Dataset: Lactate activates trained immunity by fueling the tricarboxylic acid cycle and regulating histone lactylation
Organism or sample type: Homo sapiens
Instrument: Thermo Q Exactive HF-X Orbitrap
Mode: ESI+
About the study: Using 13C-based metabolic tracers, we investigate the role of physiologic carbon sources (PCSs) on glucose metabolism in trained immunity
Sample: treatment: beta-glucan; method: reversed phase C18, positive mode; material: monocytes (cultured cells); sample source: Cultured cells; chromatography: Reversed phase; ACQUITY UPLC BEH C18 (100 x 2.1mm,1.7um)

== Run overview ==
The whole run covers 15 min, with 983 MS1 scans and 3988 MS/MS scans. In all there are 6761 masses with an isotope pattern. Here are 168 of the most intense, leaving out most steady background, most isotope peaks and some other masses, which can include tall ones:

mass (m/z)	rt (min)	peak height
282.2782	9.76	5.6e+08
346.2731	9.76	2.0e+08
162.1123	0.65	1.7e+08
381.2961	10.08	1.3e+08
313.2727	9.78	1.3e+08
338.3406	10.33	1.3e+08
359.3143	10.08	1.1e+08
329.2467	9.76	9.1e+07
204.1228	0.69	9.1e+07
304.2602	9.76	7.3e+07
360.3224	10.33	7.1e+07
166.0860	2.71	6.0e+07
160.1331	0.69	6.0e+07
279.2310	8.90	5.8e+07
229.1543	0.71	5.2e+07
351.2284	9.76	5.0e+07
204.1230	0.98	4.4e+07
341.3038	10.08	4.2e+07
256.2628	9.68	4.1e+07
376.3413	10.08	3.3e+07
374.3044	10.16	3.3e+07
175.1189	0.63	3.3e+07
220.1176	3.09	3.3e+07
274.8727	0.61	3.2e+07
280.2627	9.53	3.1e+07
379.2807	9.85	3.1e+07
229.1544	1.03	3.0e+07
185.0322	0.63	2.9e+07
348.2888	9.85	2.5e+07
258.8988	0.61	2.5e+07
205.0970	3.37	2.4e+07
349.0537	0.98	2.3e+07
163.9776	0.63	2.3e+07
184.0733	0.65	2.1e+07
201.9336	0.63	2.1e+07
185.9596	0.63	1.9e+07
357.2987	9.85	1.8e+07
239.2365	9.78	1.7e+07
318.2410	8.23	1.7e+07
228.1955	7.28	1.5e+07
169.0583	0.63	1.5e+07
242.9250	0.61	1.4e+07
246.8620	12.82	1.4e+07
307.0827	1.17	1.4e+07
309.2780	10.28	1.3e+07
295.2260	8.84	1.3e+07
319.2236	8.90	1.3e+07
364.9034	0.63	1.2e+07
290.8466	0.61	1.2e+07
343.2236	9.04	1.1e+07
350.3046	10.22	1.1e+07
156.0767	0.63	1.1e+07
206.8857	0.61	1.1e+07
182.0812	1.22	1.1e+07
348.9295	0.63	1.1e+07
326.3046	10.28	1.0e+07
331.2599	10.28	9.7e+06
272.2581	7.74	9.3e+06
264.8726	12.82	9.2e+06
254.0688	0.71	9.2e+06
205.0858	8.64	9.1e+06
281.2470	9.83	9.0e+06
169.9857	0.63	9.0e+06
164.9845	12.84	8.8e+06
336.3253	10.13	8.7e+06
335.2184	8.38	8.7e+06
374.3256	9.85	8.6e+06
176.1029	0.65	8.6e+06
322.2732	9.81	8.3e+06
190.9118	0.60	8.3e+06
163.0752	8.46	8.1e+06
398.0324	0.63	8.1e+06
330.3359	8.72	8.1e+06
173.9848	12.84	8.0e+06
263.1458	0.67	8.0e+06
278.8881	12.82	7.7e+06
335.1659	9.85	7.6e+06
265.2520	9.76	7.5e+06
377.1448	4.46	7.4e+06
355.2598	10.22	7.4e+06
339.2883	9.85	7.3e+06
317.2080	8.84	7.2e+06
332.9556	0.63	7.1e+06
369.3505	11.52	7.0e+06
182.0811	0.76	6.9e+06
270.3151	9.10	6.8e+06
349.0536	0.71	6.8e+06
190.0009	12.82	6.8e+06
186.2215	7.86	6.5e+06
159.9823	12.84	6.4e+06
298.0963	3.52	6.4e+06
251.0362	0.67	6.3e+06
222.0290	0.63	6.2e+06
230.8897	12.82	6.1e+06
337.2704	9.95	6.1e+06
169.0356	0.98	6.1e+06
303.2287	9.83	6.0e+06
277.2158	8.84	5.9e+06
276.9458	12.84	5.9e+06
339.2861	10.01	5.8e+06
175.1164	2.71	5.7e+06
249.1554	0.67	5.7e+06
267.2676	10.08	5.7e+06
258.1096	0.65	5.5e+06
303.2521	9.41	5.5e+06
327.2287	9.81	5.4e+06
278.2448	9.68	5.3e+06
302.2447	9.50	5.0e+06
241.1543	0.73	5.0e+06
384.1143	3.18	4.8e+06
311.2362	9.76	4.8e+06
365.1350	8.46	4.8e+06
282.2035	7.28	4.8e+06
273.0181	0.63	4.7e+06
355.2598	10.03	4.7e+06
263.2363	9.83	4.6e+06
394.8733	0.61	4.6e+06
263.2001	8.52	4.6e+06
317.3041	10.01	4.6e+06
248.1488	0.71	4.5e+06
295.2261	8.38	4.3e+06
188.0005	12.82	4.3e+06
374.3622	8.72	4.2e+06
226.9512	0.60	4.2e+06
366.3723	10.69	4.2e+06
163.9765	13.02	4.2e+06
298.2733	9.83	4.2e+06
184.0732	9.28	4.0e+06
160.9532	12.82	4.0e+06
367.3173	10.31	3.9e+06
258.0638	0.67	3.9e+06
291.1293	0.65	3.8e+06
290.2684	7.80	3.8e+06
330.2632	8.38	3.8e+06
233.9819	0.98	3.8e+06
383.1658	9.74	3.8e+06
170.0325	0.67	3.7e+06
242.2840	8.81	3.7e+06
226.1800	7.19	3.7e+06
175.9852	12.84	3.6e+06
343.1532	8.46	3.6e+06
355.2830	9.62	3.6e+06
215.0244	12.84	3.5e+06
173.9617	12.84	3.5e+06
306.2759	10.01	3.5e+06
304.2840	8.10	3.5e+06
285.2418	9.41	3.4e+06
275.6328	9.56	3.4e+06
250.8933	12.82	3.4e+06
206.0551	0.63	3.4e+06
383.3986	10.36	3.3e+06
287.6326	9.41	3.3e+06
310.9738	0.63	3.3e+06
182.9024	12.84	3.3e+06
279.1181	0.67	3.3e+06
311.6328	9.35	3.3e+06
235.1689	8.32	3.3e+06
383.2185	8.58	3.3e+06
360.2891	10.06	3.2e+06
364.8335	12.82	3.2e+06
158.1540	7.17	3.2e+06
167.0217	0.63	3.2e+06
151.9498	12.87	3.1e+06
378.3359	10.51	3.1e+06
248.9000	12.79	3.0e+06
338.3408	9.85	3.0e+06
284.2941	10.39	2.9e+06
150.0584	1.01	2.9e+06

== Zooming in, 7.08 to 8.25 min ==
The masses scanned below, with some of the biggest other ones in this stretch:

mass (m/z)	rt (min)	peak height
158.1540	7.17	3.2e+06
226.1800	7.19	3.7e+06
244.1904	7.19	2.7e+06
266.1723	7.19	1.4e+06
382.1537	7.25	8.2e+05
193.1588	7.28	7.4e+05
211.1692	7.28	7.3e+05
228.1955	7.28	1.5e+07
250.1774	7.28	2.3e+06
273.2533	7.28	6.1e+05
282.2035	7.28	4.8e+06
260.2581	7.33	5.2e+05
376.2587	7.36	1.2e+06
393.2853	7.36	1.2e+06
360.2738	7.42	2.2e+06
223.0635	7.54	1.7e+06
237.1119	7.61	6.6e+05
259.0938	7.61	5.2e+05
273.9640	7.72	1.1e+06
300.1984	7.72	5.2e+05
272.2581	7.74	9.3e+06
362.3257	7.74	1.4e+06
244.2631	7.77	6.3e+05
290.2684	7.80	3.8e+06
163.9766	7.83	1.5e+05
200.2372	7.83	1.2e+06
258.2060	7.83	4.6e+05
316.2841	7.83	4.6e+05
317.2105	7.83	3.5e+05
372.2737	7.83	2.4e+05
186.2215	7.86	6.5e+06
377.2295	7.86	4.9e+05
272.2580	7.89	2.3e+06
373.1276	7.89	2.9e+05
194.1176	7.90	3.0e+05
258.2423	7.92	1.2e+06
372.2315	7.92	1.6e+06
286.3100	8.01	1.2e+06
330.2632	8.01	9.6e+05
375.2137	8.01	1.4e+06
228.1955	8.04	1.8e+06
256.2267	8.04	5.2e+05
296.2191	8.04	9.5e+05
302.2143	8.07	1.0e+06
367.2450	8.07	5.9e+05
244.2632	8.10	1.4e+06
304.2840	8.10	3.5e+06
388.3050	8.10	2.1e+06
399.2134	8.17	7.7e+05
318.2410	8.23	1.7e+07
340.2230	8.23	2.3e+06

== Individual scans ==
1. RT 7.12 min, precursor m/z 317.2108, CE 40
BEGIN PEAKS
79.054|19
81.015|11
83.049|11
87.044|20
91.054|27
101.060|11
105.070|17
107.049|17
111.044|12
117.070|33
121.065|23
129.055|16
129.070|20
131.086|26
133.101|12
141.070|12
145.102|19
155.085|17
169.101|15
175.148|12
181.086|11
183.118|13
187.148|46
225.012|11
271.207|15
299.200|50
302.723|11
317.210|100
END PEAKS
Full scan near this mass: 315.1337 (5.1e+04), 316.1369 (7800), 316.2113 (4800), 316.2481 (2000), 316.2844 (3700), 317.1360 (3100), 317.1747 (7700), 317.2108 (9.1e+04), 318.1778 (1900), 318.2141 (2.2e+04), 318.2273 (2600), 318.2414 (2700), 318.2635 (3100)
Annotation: The ion is C20H29O3+.
Peaks:
  317.210 C20H29O3+ precursor
  299.200 C20H27O2+ (H2O lost)
  271.207 C19H27O+ (CH2O2 lost)
  187.148 C14H19+
  183.118 C14H15+
  181.086 C10H13O3+
  175.148 C13H19+
  169.101 C13H13+
  155.085 C12H11+
  145.102 C11H13+
  141.070 C11H9+
  133.101 C10H13+
  131.086 C10H11+
  129.070 C10H9+
  129.055 C6H9O3+
  121.065 C8H9O+
  117.070 C9H9+
  111.044 C6H7O2+
  107.049 C7H7O+
  105.070 C8H9+
  101.060 C5H9O2+
  91.054 C7H7+
  87.044 C4H7O2+
  83.049 C5H7O+
  79.054 C6H7+

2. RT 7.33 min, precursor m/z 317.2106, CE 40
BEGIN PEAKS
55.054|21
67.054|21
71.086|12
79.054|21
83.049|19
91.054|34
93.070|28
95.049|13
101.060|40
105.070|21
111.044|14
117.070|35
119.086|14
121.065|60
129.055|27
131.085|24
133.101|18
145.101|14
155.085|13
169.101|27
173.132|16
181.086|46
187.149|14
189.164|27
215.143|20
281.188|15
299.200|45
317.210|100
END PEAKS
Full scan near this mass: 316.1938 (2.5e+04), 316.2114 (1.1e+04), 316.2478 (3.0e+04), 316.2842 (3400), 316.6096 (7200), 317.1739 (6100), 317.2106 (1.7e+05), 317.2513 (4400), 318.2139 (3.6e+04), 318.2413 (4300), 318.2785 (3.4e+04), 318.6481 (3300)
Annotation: Formula only (level 4): ion C20H29O3+; adduct uncertain.
Peaks:
  317.210 C20H29O3+ precursor
  299.200 C20H27O2+ (H2O lost)
  281.188 C20H25O+ (2 H2O lost)
  215.143 C15H19O+
  189.164 C14H21+
  187.149 C14H19+
  181.086 C10H13O3+
  173.132 C13H17+
  169.101 C13H13+
  155.085 C12H11+
  145.101 C11H13+
  133.101 C10H13+
  131.085 C10H11+
  129.055 C6H9O3+
  121.065 C8H9O+
  119.086 C9H11+
  117.070 C9H9+
  111.044 C6H7O2+
  105.070 C8H9+
  101.060 C5H9O2+
  95.049 C6H7O+
  93.070 C7H9+
  91.054 C7H7+
  83.049 C5H7O+
  79.054 C6H7+
  71.086 C5H11+
  67.054 C5H7+
  55.054 C4H7+

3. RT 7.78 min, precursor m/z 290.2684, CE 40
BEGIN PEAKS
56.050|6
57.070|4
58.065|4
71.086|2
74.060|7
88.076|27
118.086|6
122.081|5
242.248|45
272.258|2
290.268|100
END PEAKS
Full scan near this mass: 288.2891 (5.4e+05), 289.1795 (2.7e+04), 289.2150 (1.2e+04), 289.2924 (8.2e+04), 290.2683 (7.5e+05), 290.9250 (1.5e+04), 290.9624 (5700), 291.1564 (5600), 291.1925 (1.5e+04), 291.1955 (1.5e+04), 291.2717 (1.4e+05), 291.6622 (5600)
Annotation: Likely formula C16H35NO3 ([M+H]+, ion C16H36NO3+). Class: Organonitrogen compounds.
Structure candidates for C16H35NO3 [M+H]+, most likely first:
  N,N-bis(2-hydroxyethyl)dodecan-1-amine oxide, CCCCCCCCCCCC[N+]([O-])(CCO)CCO, p=0.49
  none of these, p=0.51
Peaks:
  290.268 C16H36NO3+ precursor
  272.258 C16H34NO2+ (H2O lost)
  242.248 C15H32NO+ (CH4O2 lost)
  122.081 C4H12NO3+
  118.086 C5H12NO2+
  88.076 C4H10NO+
  74.060 C3H8NO+
  71.086 C5H11+
  58.065 C3H8N+
  57.070 C4H9+
  56.050 C3H6N+

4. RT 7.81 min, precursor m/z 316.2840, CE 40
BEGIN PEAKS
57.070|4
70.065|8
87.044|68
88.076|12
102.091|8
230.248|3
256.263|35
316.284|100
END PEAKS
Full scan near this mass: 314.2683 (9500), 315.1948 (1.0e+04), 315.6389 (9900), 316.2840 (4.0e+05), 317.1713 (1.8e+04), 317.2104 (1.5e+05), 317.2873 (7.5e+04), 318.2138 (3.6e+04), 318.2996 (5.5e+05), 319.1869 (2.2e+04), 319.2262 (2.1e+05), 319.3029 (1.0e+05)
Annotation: [M+H]+ of C18H37NO3; a weak lead is 2-[dodecyl(2-hydroxyethyl)amino]ethyl acetate, CCCCCCCCCCCCN(CCO)CCOC(C)=O or something close to it.
Peaks:
  316.284 C18H38NO3+ precursor
  256.263 C16H34NO+ (C2H4O2 lost)
  230.248 C14H32NO+ (C4H6O2 lost)
  102.091 C5H12NO+
  88.076 C4H10NO+
  87.044 C4H7O2+
  70.065 C4H8N+
  57.070 C4H9+

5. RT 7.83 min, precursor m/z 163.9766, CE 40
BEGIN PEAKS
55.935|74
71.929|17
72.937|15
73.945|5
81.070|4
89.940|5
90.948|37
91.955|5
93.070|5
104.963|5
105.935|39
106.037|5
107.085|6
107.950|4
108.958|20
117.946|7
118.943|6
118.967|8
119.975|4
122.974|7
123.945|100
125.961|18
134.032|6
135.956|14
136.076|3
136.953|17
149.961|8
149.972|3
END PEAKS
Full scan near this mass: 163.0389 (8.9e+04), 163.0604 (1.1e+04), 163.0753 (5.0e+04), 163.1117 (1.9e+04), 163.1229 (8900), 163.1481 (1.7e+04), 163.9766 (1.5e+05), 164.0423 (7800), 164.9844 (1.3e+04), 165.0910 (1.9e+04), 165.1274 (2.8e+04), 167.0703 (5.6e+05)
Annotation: Reads as inorganic or metal-containing ion.

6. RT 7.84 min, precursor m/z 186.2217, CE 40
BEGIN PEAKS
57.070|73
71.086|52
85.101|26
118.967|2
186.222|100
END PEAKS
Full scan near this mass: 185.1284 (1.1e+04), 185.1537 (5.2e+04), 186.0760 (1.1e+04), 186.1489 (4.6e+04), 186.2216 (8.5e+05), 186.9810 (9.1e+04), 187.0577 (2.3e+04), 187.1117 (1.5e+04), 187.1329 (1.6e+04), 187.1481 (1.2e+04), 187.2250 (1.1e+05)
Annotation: The ion is C12H28N+. Class: Organonitrogen compounds.
Peaks:
  186.222 C12H28N+ precursor
  85.101 C6H13+
  71.086 C5H11+
  57.070 C4H9+

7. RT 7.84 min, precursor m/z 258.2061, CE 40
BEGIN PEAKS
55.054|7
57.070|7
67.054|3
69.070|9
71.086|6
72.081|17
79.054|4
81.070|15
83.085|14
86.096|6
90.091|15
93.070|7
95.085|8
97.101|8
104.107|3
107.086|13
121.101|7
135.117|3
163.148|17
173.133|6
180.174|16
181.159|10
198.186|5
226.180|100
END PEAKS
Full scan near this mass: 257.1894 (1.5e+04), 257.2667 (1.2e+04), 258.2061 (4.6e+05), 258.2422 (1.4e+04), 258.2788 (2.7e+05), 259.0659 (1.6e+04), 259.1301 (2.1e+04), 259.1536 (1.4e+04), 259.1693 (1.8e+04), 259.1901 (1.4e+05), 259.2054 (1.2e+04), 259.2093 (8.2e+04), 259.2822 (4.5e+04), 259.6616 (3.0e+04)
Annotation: Likely formula C14H27NO3 ([M+H]+, ion C14H28NO3+). Class: Fatty Acyls.
Structure candidates for C14H27NO3 [M+H]+, most likely first:
  COC(=O)CCCCCCCCCCCC(N)=O (in silico), p=0.09
  14-amino-14-oxotetradecanoic acid, NC(=O)CCCCCCCCCCCCC(=O)O (in silico), p=0.03
  none of these, p=0.88
Peaks:
  226.180 C13H24NO2+ (CH4O lost)
  198.186 C12H24NO+ (C2H4O2 lost)
  181.159 C12H21O+ (C2H7NO2 lost)
  180.174 C12H22N+ (C2H6O3 lost)
  173.133 C13H17+
  163.148 C12H19+
  121.101 C9H13+
  107.086 C8H11+
  97.101 C7H13+
  95.085 C7H11+
  93.070 C7H9+
  90.091 C4H12NO+
  86.096 C5H12N+
  83.085 C6H11+
  81.070 C6H9+
  79.054 C6H7+
  72.081 C4H10N+
  71.086 C5H11+
  69.070 C5H9+
  57.070 C4H9+
  55.054 C4H7+

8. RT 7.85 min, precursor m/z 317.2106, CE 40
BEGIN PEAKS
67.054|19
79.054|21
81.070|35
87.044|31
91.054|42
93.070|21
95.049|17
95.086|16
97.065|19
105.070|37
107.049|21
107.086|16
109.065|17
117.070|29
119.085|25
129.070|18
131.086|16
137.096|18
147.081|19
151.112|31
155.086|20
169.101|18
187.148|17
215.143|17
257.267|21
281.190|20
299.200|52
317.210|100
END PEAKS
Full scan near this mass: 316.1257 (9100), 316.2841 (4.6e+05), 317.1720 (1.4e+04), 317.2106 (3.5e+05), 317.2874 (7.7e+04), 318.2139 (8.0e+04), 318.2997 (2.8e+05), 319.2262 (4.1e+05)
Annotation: The ion is C20H29O3+.
Peaks:
  317.210 C20H29O3+ precursor
  299.200 C20H27O2+ (H2O lost)
  281.190 C20H25O+ (2 H2O lost)
  215.143 C15H19O+
  187.148 C14H19+
  169.101 C13H13+
  155.086 C12H11+
  151.112 C10H15O+
  147.081 C10H11O+
  137.096 C9H13O+
  131.086 C10H11+
  129.070 C10H9+
  119.085 C9H11+
  117.070 C9H9+
  109.065 C7H9O+
  107.086 C8H11+
  107.049 C7H7O+
  105.070 C8H9+
  97.065 C6H9O+
  95.086 C7H11+
  95.049 C6H7O+
  93.070 C7H9+
  91.054 C7H7+
  87.044 C4H7O2+
  81.070 C6H9+
  79.054 C6H7+
  67.054 C5H7+

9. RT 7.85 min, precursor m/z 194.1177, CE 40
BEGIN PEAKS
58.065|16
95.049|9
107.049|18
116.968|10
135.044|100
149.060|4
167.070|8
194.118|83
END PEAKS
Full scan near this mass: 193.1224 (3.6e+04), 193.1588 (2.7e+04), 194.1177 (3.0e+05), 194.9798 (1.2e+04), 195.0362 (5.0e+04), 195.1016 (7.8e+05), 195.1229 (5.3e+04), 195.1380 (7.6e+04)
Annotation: Tentatively (4-carboxyphenyl)methyl-trimethylazanium, C[N+](C)(C)Cc1ccc(C(=O)O)cc1 (C11H16NO2, [M]+).
Structure candidates for C11H16NO2 [M]+, most likely first:
  (4-carboxyphenyl)methyl-trimethylazanium, C[N+](C)(C)Cc1ccc(C(=O)O)cc1, p=0.56
  (3-carboxyphenyl)methyl-trimethylazanium, C[N+](C)(C)Cc1cccc(C(=O)O)c1, p=0.06
  none of these, p=0.38
Peaks:
  194.118 C11H16NO2+ precursor
  149.060 C9H9O2+ (C2H7N lost)
  135.044 C8H7O2+ (C3H9N lost)
  107.049 C7H7O+ (C4H9NO lost)
  95.049 C6H7O+ (C5H9NO lost)
  58.065 C3H8N+

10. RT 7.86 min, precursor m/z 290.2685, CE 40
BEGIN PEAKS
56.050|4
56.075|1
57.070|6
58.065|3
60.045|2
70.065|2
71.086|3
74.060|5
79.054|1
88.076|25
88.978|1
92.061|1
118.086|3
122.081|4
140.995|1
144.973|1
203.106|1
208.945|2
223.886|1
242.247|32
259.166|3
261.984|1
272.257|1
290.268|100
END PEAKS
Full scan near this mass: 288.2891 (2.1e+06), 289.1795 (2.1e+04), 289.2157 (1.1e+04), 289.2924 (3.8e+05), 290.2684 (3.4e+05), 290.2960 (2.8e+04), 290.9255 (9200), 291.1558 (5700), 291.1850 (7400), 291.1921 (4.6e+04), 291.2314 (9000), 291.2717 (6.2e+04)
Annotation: Likely formula C16H35NO3 ([M+H]+, ion C16H36NO3+). Class: Organonitrogen compounds.
Structure candidates for C16H35NO3 [M+H]+, most likely first:
  N,N-bis(2-hydroxyethyl)dodecan-1-amine oxide, CCCCCCCCCCCC[N+]([O-])(CCO)CCO, p=0.49
  none of these, p=0.51
Peaks:
  290.268 C16H36NO3+ precursor
  242.247 C15H32NO+ (CH4O2 lost)
  122.081 C4H12NO3+
  118.086 C5H12NO2+
  88.076 C4H10NO+
  79.054 C6H7+
  74.060 C3H8NO+
  71.086 C5H11+
  70.065 C4H8N+
  60.045 C2H6NO+
  58.065 C3H8N+
  57.070 C4H9+
  56.050 C3H6N+

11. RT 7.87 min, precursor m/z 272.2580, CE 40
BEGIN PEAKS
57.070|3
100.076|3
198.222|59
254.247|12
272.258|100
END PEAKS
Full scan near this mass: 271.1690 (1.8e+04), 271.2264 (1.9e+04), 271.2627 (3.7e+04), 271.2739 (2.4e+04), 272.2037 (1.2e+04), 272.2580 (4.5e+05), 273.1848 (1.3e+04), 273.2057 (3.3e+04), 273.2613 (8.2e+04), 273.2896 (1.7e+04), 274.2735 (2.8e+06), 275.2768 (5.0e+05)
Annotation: The ion is C16H34NO2+. May be an in-source fragment.
Peaks:
  272.258 C16H34NO2+ precursor
  254.247 C16H32NO+ (H2O lost)
  198.222 C13H28N+ (C3H6O2 lost)
  100.076 C5H10NO+
  57.070 C4H9+

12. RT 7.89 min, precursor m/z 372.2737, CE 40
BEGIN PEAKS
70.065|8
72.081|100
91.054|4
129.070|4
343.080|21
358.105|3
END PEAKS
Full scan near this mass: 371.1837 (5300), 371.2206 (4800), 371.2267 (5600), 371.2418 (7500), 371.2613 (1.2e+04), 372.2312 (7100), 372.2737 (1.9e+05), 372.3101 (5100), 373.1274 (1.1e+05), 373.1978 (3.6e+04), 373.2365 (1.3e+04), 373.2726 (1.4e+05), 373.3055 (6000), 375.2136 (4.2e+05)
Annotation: Tentative composition C20H38NO5+.
Peaks:
  129.070 C10H9+
  72.081 C4H10N+
  70.065 C4H8N+

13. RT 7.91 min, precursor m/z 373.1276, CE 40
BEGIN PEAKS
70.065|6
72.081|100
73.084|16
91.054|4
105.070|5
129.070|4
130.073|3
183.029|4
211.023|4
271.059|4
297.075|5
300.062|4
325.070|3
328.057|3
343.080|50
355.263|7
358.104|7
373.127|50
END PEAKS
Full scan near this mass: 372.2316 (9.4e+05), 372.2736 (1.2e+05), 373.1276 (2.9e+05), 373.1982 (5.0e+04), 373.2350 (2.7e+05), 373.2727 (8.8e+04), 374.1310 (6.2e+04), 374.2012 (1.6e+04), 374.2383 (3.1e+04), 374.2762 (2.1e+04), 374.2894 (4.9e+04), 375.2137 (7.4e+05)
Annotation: Tentative composition C20H21O7+. The spectrum may be mixed.

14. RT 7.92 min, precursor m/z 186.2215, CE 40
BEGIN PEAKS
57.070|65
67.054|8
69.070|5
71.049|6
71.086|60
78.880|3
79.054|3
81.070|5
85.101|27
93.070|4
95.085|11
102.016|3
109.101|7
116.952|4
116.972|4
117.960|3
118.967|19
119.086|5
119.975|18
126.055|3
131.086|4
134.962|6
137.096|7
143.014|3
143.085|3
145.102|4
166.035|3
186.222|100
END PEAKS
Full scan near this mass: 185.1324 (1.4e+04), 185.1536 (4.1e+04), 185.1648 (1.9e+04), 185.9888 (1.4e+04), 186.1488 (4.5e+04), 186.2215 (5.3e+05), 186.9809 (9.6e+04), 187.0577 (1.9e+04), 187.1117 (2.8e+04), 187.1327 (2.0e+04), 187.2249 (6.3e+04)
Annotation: The ion is C12H28N+. Class: Organonitrogen compounds.
Peaks:
  186.222 C12H28N+ precursor
  85.101 C6H13+
  71.086 C5H11+
  69.070 C5H9+
  57.070 C4H9+

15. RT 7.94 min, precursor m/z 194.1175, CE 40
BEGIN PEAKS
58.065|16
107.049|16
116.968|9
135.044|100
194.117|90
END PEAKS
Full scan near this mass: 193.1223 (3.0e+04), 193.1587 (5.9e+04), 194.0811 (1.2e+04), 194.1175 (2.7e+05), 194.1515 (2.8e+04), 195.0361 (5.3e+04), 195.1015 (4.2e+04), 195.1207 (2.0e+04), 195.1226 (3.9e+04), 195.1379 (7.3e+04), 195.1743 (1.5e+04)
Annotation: Tentatively (4-carboxyphenyl)methyl-trimethylazanium, C[N+](C)(C)Cc1ccc(C(=O)O)cc1 (C11H16NO2, [M]+).
Structure candidates for C11H16NO2 [M]+, most likely first:
  (4-carboxyphenyl)methyl-trimethylazanium, C[N+](C)(C)Cc1ccc(C(=O)O)cc1, p=0.57
  (3-carboxyphenyl)methyl-trimethylazanium, C[N+](C)(C)Cc1cccc(C(=O)O)c1, p=0.06
  none of these, p=0.37
Peaks:
  194.117 C11H16NO2+ precursor
  135.044 C8H7O2+ (C3H9N lost)
  107.049 C7H7O+ (C4H9NO lost)
  58.065 C3H8N+

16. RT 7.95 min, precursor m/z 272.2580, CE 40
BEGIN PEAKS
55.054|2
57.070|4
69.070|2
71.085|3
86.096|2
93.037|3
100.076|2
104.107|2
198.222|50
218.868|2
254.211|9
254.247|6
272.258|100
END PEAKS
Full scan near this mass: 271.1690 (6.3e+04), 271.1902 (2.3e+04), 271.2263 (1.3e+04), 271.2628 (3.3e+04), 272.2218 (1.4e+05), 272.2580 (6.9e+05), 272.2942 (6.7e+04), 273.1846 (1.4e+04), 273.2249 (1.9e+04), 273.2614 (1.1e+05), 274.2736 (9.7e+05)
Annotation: Likely formula C16H33NO2 ([M+H]+, ion C16H34NO2+).
Peaks:
  272.258 C16H34NO2+ precursor
  254.247 C16H32NO+ (H2O lost)
  198.222 C13H28N+ (C3H6O2 lost)
  71.085 C5H11+
  57.070 C4H9+

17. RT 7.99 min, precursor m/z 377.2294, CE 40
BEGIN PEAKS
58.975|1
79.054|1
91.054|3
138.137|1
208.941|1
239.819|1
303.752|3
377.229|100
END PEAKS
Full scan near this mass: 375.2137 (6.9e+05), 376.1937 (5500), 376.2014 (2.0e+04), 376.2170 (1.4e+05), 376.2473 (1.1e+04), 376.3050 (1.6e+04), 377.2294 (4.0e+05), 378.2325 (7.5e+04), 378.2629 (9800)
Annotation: Tentative composition C20H34NaO5+. This scan alone may not settle the call.

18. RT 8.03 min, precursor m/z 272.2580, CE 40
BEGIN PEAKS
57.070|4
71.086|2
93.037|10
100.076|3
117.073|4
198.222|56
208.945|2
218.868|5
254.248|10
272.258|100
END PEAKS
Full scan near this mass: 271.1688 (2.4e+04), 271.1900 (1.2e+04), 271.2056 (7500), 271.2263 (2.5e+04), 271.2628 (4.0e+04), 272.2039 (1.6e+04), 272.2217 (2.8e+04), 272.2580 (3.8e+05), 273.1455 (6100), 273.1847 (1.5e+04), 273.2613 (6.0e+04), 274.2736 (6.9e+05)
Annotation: Likely formula C16H33NO2 ([M+H]+, ion C16H34NO2+).
Peaks:
  272.258 C16H34NO2+ precursor
  254.248 C16H32NO+ (H2O lost)
  198.222 C13H28N+ (C3H6O2 lost)
  100.076 C5H10NO+
  57.070 C4H9+

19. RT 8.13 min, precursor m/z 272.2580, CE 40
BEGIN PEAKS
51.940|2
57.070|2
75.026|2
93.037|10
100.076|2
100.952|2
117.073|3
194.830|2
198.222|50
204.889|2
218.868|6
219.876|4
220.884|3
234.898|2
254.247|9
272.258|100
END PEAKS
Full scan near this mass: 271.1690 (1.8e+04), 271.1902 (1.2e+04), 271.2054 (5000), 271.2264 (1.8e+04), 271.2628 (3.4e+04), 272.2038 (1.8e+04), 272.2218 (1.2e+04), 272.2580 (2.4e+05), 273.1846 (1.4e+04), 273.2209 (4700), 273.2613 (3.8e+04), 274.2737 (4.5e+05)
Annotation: Tentative composition C16H34NO2+. This spectrum alone may not be enough to confirm it.
Peaks:
  272.258 C16H34NO2+ precursor
  254.247 C16H32NO+ (H2O lost)
  198.222 C13H28N+ (C3H6O2 lost)
  57.070 C4H9+

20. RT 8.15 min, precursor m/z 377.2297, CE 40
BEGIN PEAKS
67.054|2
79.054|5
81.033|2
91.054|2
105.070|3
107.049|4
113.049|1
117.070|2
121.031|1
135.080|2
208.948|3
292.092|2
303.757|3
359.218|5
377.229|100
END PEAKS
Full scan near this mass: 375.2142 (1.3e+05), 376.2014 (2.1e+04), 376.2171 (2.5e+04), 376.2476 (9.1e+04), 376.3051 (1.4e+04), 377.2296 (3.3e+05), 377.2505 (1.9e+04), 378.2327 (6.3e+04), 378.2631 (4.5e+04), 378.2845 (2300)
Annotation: Tentative composition C20H34NaO5+. Class: Fatty Acyls.
Structure candidates for C20H34O5 [M+Na]+, most likely first:
  dinoprost, CCCCCC(O)C=CC1C(O)CC(O)C1CC=CCCCC(=O)O, p=0.14
  alprostadil, CCCCCC(O)C=CC1C(O)CC(=O)C1CCCCCCC(=O)O, p=0.04
  PGD1, CCCCCC(O)C=CC1C(=O)CC(O)C1CCCCCCC(=O)O, p=0.04
  none of these, p=0.78
Peaks:
  377.229 C20H34NaO5+ precursor
  359.218 C20H32NaO4+ (H2O lost)
  135.080 C9H11O+
  117.070 C9H9+
  107.049 C7H7O+
  105.070 C8H9+
  91.054 C7H7+
  81.033 C5H5O+
  79.054 C6H7+
  67.054 C5H7+

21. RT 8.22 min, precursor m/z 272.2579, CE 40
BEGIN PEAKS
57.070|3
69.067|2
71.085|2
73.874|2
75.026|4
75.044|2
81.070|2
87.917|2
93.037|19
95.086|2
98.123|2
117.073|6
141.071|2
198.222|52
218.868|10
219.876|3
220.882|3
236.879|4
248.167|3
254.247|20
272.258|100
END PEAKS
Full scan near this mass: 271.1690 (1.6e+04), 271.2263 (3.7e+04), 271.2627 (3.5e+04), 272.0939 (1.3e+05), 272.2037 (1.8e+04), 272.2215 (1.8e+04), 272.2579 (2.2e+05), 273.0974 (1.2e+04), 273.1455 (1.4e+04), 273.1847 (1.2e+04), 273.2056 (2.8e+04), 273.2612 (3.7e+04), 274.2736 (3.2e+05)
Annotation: Likely formula C16H33NO2 ([M+H]+, ion C16H34NO2+).
Peaks:
  272.258 C16H34NO2+ precursor
  254.247 C16H32NO+ (H2O lost)
  198.222 C13H28N+ (C3H6O2 lost)
  95.086 C7H11+
  81.070 C6H9+
  75.044 C3H7O2+
  57.070 C4H9+

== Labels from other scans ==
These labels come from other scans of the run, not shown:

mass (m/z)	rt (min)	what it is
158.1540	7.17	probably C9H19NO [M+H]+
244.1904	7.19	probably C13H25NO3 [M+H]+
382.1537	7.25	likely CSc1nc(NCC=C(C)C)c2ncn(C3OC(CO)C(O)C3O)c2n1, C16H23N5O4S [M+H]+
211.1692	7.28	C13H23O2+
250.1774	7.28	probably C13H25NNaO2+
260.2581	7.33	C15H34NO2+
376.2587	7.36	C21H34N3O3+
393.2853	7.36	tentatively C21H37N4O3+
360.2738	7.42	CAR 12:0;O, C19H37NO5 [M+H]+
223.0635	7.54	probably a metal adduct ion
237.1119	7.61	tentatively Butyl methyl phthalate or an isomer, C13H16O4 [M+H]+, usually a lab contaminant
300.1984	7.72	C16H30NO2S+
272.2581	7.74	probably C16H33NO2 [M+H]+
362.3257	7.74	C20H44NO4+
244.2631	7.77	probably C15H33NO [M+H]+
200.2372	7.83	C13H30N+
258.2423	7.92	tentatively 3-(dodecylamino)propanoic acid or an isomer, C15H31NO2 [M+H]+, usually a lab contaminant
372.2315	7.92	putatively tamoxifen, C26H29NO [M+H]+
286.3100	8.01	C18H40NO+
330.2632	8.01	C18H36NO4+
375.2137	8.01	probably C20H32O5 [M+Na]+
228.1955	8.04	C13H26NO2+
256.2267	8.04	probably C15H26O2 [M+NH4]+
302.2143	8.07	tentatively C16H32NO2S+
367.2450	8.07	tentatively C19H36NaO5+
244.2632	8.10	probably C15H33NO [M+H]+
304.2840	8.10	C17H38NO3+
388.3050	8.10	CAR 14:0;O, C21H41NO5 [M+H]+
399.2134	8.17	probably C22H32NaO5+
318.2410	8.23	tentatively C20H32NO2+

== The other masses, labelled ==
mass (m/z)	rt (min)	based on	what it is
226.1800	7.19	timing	probably [M+H-H2O]+ of the molecule that gives 244.1904 (C13H25NO3)
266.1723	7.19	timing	probably [M+Na]+ of the molecule that gives 244.1904 (C13H25NO3)
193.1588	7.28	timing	probably [M+H-H2O]+ of the molecule that gives 211.1692 (C13H22O2)
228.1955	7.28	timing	probably [M+NH4]+ of the molecule that gives 211.1692 (C13H22O2)
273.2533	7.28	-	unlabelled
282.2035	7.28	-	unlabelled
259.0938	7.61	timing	probably [M+Na]+ of the molecule that gives 237.1119 (tentatively Butyl methyl phthalate or an isomer), usually a lab contaminant
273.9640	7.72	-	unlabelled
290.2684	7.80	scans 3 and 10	probably C16H35NO3 [M+H]+
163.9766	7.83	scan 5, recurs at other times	probably an inorganic or metal-containing ion (perhaps background, or a peak's tail)
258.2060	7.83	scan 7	probably C14H27NO3 [M+H]+
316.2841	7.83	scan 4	tentatively 2-[dodecyl(2-hydroxyethyl)amino]ethyl acetate or an isomer, C18H37NO3 [M+H]+, usually a lab contaminant
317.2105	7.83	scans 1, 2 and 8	C20H29O3+
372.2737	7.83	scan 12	tentatively C20H38NO5+
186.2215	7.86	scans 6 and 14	C12H28N+
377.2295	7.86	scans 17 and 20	tentatively C20H34NaO5+
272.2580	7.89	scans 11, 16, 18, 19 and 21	probably C16H33NO2 [M+H]+
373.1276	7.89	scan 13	tentatively C20H21O7+ (the spectrum may be mixed)
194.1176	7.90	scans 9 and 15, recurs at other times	tentatively (4-carboxyphenyl)methyl-trimethylazanium, C11H16NO2 [M]+, usually a lab contaminant (perhaps background, or a peak's tail)
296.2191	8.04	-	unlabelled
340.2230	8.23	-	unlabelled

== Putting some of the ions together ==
- At 7.19 min, 3 masses probably come from one molecule, C13H25NO3: 244.1904 [M+H]+, 266.1723 [M+Na]+ and 226.1800 [M+H-H2O]+.
- At 7.28 min, 3 masses probably come from one molecule, C13H22O2: 211.1692 [M+H]+, 228.1955 [M+NH4]+ and 193.1588 [M+H-H2O]+.
- At 7.61 min, 2 masses probably come from one molecule, tentatively Butyl methyl phthalate or an isomer (C13H16O4), usually a lab contaminant: 237.1119 [M+H]+ and 259.0938 [M+Na]+.